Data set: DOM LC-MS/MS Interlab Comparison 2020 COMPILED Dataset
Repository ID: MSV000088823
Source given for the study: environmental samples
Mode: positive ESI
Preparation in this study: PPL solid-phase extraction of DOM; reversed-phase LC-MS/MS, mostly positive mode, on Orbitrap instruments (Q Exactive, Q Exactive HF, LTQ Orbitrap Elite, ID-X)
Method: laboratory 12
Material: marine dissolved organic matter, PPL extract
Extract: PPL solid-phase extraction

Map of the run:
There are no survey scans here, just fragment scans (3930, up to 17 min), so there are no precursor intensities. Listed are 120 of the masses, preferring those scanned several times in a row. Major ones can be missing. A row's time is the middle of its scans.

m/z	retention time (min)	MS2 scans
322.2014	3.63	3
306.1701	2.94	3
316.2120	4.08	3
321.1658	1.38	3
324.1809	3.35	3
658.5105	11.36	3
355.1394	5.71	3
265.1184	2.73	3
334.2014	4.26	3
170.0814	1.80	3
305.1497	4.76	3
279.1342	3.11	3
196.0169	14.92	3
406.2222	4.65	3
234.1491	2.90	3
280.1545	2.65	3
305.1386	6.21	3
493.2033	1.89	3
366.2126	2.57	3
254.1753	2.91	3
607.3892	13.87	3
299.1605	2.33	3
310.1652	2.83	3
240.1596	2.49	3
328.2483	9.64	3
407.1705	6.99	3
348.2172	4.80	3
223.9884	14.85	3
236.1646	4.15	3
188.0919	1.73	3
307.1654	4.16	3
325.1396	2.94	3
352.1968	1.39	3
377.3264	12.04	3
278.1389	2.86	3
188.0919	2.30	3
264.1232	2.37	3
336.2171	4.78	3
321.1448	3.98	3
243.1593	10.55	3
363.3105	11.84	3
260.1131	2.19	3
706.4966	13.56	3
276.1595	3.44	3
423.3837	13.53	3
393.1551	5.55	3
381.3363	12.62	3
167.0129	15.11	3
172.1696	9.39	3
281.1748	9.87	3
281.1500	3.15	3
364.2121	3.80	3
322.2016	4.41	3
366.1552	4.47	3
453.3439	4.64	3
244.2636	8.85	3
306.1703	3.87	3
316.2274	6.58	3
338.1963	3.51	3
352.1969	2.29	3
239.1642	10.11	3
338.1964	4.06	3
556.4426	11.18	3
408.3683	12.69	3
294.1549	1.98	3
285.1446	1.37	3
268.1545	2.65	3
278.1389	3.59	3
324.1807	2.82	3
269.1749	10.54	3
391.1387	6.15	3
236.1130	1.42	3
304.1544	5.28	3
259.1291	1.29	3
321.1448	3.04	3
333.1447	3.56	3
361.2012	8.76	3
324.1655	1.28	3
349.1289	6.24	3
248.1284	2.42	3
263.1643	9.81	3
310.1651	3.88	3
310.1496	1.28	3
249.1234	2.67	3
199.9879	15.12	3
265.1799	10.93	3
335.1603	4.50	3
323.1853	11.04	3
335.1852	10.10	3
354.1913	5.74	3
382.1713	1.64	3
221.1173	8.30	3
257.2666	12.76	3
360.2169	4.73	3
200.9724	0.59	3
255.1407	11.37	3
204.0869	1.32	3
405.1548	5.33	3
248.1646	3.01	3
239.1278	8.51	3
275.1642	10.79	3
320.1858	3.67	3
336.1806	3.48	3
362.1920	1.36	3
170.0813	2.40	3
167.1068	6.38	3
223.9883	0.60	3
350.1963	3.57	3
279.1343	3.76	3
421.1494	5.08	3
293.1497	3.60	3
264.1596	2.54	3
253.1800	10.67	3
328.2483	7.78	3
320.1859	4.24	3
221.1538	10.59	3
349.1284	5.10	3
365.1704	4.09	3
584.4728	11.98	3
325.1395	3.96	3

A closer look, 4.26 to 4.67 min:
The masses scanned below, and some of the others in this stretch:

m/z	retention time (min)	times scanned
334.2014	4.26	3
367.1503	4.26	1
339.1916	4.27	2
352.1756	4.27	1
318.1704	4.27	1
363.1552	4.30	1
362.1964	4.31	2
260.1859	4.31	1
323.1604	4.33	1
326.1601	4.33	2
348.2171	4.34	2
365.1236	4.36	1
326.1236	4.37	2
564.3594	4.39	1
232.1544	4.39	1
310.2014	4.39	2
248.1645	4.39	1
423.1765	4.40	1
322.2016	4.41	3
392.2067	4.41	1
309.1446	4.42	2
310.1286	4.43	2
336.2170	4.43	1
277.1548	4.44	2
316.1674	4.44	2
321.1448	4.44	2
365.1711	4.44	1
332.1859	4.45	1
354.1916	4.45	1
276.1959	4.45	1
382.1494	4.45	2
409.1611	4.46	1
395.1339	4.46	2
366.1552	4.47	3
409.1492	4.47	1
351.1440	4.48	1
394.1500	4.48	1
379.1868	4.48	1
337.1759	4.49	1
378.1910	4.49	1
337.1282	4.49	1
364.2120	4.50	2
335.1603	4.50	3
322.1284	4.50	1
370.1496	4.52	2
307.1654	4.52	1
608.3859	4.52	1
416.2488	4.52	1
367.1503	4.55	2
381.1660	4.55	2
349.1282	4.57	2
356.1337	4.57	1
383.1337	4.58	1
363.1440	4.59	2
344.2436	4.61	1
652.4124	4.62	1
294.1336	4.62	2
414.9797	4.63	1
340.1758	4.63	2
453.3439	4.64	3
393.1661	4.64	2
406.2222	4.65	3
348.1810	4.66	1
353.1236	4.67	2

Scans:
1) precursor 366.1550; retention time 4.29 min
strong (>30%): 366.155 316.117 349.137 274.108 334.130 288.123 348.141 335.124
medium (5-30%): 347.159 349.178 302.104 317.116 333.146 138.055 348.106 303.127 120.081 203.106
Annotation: Likely formula C18H23NO7 ([M+H]+, ion C18H24NO7+).

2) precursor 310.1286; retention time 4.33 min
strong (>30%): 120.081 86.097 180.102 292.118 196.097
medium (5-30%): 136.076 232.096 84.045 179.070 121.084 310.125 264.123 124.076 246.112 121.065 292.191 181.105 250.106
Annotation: Likely formula C15H19NO6 ([M+H]+, ion C15H20NO6+). Confidence 0.93.
Peak assignments: 84.045 = C4H6NO+; 86.097 = C5H12N+; 120.081 = C8H10N+; 121.065 = C8H9O+; 124.076 = C7H10NO+; 136.076 = C8H10NO+; 179.070 = C10H11O3+; 180.102 = C10H14NO2+; 196.097 = C10H14NO3+; 264.123 = C14H18NO4+ (loss of CH2O2); 292.118 = C15H18NO5+ (loss of H2O)

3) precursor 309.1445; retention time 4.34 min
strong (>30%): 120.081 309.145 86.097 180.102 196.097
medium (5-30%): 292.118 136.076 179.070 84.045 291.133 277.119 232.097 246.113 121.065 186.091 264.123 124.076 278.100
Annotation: Composition C15H21N2O5+; not identified further. Confidence 1.00.
Peak assignments: 84.045 = C4H6NO+; 86.097 = C5H12N+; 120.081 = C8H10N+; 121.065 = C8H9O+; 124.076 = C7H10NO+; 136.076 = C8H10NO+; 179.070 = C10H11O3+; 180.102 = C10H14NO2+; 186.091 = C12H12NO+; 196.097 = C10H14NO3+; 232.097 = C13H14NO3+ (loss of C2H7NO2); 246.113 = C14H16NO3+ (loss of CH5NO2); 264.123 = C14H18NO4+ (loss of CH3NO); 277.119 = C14H17N2O4+ (loss of CH4O); 292.118 = C15H18NO5+ (loss of NH3); 309.145 = precursor

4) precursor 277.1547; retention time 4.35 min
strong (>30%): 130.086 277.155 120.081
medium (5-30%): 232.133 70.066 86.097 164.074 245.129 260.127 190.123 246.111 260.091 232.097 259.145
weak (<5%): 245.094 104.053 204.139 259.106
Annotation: Likely formula C15H20N2O3 ([M+H]+, ion C15H21N2O3+). Confidence 0.96.
Peak assignments: 70.066 = C4H8N+; 86.097 = C5H12N+; 120.081 = C8H10N+; 130.086 = C6H12NO2+; 190.123 = C12H16NO+ (loss of C3H5NO2); 204.139 = C13H18NO+ (loss of C2H3NO2); 232.133 = C14H18NO2+ (loss of CH3NO); 245.129 = C14H17N2O2+ (loss of CH4O); 259.145 = C15H19N2O2+ (loss of H2O); 277.155 = precursor

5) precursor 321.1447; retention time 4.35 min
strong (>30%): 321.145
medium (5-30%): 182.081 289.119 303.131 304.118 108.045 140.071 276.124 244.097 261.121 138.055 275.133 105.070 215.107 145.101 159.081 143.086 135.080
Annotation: Composition C16H21N2O5+; not identified further. This scan alone may not settle the call. Confidence 0.94.
Peak assignments: 105.070 = C8H9+; 108.045 = C6H6NO+; 135.080 = C9H11O+; 138.055 = C7H8NO2+; 140.071 = C7H10NO2+; 143.086 = C11H11+; 145.101 = C11H13+; 159.081 = C11H11O+; 182.081 = C9H12NO3+; 215.107 = C14H15O2+; 244.097 = C14H14NO3+ (loss of C2H7NO2); 276.124 = C15H18NO4+ (loss of CH3NO); 289.119 = C15H17N2O4+ (loss of CH4O); 304.118 = C16H18NO5+ (loss of NH3); 321.145 = precursor

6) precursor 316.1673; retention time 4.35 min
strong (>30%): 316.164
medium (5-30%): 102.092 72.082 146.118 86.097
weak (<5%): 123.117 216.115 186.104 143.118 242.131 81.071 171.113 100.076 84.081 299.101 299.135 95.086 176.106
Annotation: Low-mass fragments fit 171.113 C8H15N2O2+, 146.118 C7H16NO2+, 143.118 C7H15N2O+, 123.117 C9H15+, 102.092 C5H12NO+, 100.076 C5H10NO+, 95.086 C7H11+, 86.097 C5H12N+, 84.081 C5H10N+, 81.071 C6H9+. No formula scored well. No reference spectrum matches.

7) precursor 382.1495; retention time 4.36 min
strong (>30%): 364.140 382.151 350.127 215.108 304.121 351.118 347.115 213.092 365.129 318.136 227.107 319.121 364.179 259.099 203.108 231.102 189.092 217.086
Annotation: Composition C18H24NO8+; not identified further. Confidence 0.97.
Peak assignments: 189.092 = C12H13O2+; 203.108 = C13H15O2+; 213.092 = C14H13O2+; 215.108 = C14H15O2+; 217.086 = C13H13O3+; 227.107 = C15H15O2+; 231.102 = C14H15O3+; 318.136 = C17H20NO5+ (loss of CH2O2 + H2O); 347.115 = C18H19O7+ (loss of H2O + NH3); 364.140 = C18H22NO7+ (loss of H2O); 382.151 = precursor

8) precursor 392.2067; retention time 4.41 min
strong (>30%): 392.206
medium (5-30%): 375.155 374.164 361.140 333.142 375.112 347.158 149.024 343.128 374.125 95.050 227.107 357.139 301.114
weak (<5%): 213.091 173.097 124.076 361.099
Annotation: Best ion formula, uncertain: C21H30NO6+.

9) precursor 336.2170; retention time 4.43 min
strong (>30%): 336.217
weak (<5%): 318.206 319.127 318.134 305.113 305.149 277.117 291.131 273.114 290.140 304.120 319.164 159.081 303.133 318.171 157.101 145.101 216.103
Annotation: Best ion formula, uncertain: C19H30NO4+.

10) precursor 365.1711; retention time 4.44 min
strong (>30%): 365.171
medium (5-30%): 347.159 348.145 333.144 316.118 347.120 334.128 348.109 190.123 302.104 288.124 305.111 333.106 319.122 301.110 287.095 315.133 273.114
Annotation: Composition C18H25N2O6+; not identified further. Confidence 0.91.
Peak assignments: 190.123 = C12H16NO+; 273.114 = C16H17O4+ (loss of C2H8N2O2); 288.124 = C16H18NO4+ (loss of C2H7NO2); 302.104 = C16H16NO5+; 316.118 = C17H18NO5+; 333.144 = C17H21N2O5+ (loss of CH4O); 348.145 = C18H22NO6+ (loss of NH3); 365.171 = precursor

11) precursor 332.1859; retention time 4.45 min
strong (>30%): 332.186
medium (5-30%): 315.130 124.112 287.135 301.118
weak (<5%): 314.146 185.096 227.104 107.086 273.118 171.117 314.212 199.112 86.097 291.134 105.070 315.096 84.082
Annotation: Best ion formula, uncertain: C19H26NO4+. Confidence 0.72.
Peak assignments: 105.070 = C8H9+; 107.086 = C8H11+; 171.117 = C13H15+; 185.096 = C13H13O+; 199.112 = C14H15O+; 332.186 = precursor

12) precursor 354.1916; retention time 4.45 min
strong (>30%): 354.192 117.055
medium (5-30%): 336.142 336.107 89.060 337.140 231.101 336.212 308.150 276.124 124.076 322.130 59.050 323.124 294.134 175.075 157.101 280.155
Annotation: Composition C18H28NO6+; not identified further. Confidence 0.99.
Peak assignments: 59.050 = C3H7O+; 89.060 = C4H9O2+; 117.055 = C5H9O3+; 157.101 = C12H13+; 175.075 = C11H11O2+; 276.124 = C15H18NO4+; 280.155 = C15H22NO4+ (loss of C3H6O2); 294.134 = C15H20NO5+ (loss of C3H8O); 308.150 = C16H22NO5+ (loss of C2H6O); 354.192 = precursor

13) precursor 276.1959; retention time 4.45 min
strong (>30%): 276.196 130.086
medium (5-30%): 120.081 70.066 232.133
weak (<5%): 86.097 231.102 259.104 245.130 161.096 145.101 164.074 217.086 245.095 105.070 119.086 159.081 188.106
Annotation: Composition C17H26NO2+; not identified further. Confidence 0.99.
Peak assignments: 70.066 = C4H8N+; 86.097 = C5H12N+; 105.070 = C8H9+; 119.086 = C9H11+; 120.081 = C8H10N+; 130.086 = C6H12NO2+; 145.101 = C11H13+; 159.081 = C11H11O+; 161.096 = C11H13O+; 232.133 = C14H18NO2+ (loss of C3H8); 276.196 = precursor

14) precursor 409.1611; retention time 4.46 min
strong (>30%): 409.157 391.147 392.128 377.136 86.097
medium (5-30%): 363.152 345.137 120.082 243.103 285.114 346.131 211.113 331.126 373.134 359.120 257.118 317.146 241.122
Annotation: Mass differences fit CH4O to 377.136. Low-mass fragments fit 120.082 C8H10N+, 86.097 C5H12N+. No formula scored well. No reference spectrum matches.

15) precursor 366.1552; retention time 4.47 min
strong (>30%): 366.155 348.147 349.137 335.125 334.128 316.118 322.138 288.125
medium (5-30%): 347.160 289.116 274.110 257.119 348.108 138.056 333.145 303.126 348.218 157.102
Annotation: Likely formula C18H23NO7 ([M+H]+, ion C18H24NO7+).

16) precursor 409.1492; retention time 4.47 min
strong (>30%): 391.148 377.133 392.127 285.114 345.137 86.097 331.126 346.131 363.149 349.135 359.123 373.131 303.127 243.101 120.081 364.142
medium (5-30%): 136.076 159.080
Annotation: Low-mass fragments fit 136.076 C8H10NO+, 120.081 C8H10N+, 86.097 C5H12N+. No formula scored well. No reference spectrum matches.

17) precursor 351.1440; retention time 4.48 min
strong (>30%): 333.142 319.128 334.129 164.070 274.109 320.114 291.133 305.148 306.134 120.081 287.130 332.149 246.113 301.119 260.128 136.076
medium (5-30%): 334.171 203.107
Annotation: Reads as calcium adduct ion (CaC13H26N3O4Na+). Confidence 0.56.

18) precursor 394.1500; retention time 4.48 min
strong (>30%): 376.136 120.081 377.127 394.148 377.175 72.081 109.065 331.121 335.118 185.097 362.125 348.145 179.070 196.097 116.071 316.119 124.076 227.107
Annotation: Best ion formula, uncertain: C19H24NO8+. Confidence 0.84.
Peak assignments: 109.065 = C7H9O+; 179.070 = C10H11O3+; 185.097 = C13H13O+; 196.097 = C10H14NO3+; 227.107 = C15H15O2+; 316.119 = C17H18NO5+ (loss of C2H6O3); 348.145 = C18H22NO6+ (loss of CH2O2); 362.125 = C18H20NO7+ (loss of CH4O); 394.148 = precursor

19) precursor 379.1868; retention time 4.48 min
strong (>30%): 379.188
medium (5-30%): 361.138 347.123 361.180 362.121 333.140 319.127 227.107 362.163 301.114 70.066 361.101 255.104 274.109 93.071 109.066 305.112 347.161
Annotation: Best ion formula, uncertain: C19H27N2O6+.

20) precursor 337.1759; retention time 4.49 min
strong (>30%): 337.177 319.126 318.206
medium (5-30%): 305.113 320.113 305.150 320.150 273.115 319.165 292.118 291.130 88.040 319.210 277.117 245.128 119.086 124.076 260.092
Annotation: Best ion formula, uncertain: C17H25N2O5+. This scan alone may not settle the call. Confidence 0.68.
Peak assignments: 88.040 = C3H6NO2+; 119.086 = C9H11+; 124.076 = C7H10NO+; 260.092 = C14H14NO4+; 292.118 = C15H18NO5+ (loss of C2H7N); 305.150 = C16H21N2O4+ (loss of CH4O); 320.150 = C17H22NO5+ (loss of NH3); 337.177 = precursor

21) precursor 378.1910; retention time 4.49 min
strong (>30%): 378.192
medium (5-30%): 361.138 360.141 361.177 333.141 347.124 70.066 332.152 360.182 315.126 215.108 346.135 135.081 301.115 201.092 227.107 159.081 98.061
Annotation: Best ion formula, uncertain: C20H28NO6+. Confidence 0.80.
Ranked candidates for C20H24O6 [M+NH4]+: Multigilin, C=C1C(=O)OC2C(O)C(C)C3C=CC(=O)C3(C)C(OC(=O)C(C)=CC)C12 11%; not listed 89%
Peak assignments: 70.066 = C4H8N+; 98.061 = C5H8NO+; 135.081 = C9H11O+; 159.081 = C11H11O+; 201.092 = C13H13O2+; 215.108 = C14H15O2+; 227.107 = C15H15O2+; 360.182 = C20H26NO5+ (loss of H2O); 378.192 = precursor

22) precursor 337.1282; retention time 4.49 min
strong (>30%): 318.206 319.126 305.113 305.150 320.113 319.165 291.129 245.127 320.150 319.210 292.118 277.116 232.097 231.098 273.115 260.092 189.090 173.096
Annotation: Best ion formula, uncertain: C17H21O7+.

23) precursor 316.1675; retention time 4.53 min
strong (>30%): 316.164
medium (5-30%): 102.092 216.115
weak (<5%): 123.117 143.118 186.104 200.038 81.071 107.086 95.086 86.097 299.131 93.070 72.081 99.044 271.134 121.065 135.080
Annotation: Low-mass fragments fit 123.117 C9H15+, 107.086 C8H11+, 102.092 C5H12NO+, 99.044 C5H7O2+, 95.086 C7H11+, 93.070 C7H9+, 86.097 C5H12N+, 81.071 C6H9+, 72.081 C4H10N+. No formula scored well. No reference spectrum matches.

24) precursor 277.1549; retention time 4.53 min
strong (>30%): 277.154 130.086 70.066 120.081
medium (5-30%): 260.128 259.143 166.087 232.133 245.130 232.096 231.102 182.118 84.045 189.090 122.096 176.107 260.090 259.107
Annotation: Likely formula C15H20N2O3 ([M+H]+, ion C15H21N2O3+). Confidence 0.94. Likely class: Carboxylic acids and derivatives.
Peak assignments: 70.066 = C4H8N+; 84.045 = C4H6NO+; 120.081 = C8H10N+; 122.096 = C8H12N+; 130.086 = C6H12NO2+; 166.087 = C9H12NO2+; 176.107 = C11H14NO+; 182.118 = C10H16NO2+ (loss of C5H5NO); 231.102 = C14H15O3+ (loss of CH6N2); 245.130 = C14H17N2O2+ (loss of CH4O); 277.154 = precursor

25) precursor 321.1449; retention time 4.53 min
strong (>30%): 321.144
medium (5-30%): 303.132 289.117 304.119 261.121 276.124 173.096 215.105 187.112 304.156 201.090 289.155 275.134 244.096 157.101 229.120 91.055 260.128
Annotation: Mass differences fit NH3 to 304.119, CH3NO to 276.124. Low-mass fragments fit 91.055 C7H7+. No formula scored well. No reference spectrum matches.

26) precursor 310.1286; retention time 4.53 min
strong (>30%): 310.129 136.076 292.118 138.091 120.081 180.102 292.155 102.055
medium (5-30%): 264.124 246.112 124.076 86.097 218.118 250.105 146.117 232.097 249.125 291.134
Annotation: Likely formula C15H19NO6 ([M+H]+, ion C15H20NO6+). Confidence 0.94.
Peak assignments: 86.097 = C5H12N+; 102.055 = C4H8NO2+; 120.081 = C8H10N+; 124.076 = C7H10NO+; 136.076 = C8H10NO+; 138.091 = C8H12NO+; 146.117 = C7H16NO2+; 180.102 = C10H14NO2+; 218.118 = C13H16NO2+ (loss of C2H4O4); 232.097 = C13H14NO3+ (loss of C2H6O3); 264.124 = C14H18NO4+ (loss of CH2O2); 292.118 = C15H18NO5+ (loss of H2O); 310.129 = precursor

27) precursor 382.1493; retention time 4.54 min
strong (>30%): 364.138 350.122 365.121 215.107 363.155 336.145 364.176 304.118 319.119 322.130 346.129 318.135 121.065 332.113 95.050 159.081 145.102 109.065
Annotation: Composition C18H24NO8+; not identified further. This scan alone may not settle the call. Confidence 0.93.
Peak assignments: 95.050 = C6H7O+; 109.065 = C7H9O+; 121.065 = C8H9O+; 145.102 = C11H13+; 159.081 = C11H11O+; 215.107 = C14H15O2+; 304.118 = C16H18NO5+ (loss of C2H6O3); 318.135 = C17H20NO5+ (loss of CH2O2 + H2O); 319.119 = C17H19O6+ (loss of CH5NO2); 322.130 = C16H20NO6+ (loss of C2H4O2); 332.113 = C17H18NO6+; 336.145 = C17H22NO6+ (loss of CH2O2); 346.129 = C18H20NO6+ (loss of 2 H2O)

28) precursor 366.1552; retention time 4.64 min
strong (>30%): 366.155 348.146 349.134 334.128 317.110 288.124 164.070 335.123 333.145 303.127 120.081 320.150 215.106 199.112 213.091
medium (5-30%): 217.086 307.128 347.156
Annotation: Composition C18H24NO7+; not identified further. Confidence 0.99.
Peak assignments: 164.070 = C9H10NO2+; 199.112 = C14H15O+; 213.091 = C14H13O2+; 215.106 = C14H15O2+; 217.086 = C13H13O3+; 288.124 = C16H18NO4+ (loss of C2H6O3); 320.150 = C17H22NO5+ (loss of CH2O2); 334.128 = C17H20NO6+ (loss of CH4O); 348.146 = C18H22NO6+ (loss of H2O); 366.155 = precursor

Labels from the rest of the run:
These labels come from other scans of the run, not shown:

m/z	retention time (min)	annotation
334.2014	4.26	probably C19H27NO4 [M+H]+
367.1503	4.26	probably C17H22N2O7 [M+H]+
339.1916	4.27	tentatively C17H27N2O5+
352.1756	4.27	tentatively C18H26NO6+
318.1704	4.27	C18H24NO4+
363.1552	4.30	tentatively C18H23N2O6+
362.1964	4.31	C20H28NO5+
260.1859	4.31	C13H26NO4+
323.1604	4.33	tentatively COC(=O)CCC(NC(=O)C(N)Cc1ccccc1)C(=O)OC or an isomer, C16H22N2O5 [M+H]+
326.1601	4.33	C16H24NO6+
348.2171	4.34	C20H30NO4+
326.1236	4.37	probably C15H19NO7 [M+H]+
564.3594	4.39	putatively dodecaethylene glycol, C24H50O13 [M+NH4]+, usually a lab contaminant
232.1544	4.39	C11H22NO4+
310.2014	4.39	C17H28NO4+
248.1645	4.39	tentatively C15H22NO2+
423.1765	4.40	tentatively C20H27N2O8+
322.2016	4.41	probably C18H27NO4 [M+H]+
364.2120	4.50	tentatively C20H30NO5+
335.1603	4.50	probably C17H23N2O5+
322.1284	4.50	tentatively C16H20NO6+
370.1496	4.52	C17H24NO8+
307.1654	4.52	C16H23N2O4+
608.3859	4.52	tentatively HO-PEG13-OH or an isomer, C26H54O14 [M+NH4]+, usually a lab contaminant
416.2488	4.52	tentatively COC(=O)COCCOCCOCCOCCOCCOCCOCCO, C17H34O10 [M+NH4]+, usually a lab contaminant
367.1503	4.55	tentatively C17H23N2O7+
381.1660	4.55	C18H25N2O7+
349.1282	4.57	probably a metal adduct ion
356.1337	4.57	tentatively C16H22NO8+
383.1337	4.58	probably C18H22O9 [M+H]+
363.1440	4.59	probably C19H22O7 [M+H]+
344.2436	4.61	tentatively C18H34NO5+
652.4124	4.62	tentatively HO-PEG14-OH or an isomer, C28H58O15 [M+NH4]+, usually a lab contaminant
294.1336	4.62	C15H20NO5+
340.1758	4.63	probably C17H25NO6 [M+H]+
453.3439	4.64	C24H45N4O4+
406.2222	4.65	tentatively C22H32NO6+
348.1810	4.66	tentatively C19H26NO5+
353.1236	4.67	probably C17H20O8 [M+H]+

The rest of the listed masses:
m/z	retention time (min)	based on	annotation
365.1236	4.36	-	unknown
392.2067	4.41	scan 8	tentatively C21H30NO6+
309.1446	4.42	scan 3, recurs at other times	C15H21N2O5+ (perhaps background, or a peak's tail)
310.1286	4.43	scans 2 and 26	probably C15H19NO6 [M+H]+
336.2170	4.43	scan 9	tentatively C19H30NO4+
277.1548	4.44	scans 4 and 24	probably C15H20N2O3 [M+H]+
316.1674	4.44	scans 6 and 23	unknown
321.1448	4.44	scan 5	probably C16H21N2O5+
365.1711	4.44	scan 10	C18H25N2O6+
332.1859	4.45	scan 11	tentatively C19H26NO4+
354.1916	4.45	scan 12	C18H28NO6+
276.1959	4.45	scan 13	C17H26NO2+
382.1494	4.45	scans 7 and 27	C18H24NO8+
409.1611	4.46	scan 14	unknown
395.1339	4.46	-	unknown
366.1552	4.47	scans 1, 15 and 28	probably C18H23NO7 [M+H]+
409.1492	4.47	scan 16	unknown
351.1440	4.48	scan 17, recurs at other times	probably a calcium adduct ion (perhaps background, or a peak's tail)
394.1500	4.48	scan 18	tentatively C19H24NO8+
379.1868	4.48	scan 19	tentatively C19H27N2O6+
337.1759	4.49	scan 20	tentatively C17H25N2O5+
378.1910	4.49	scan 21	tentatively C20H28NO6+
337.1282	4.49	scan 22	tentatively C17H21O7+
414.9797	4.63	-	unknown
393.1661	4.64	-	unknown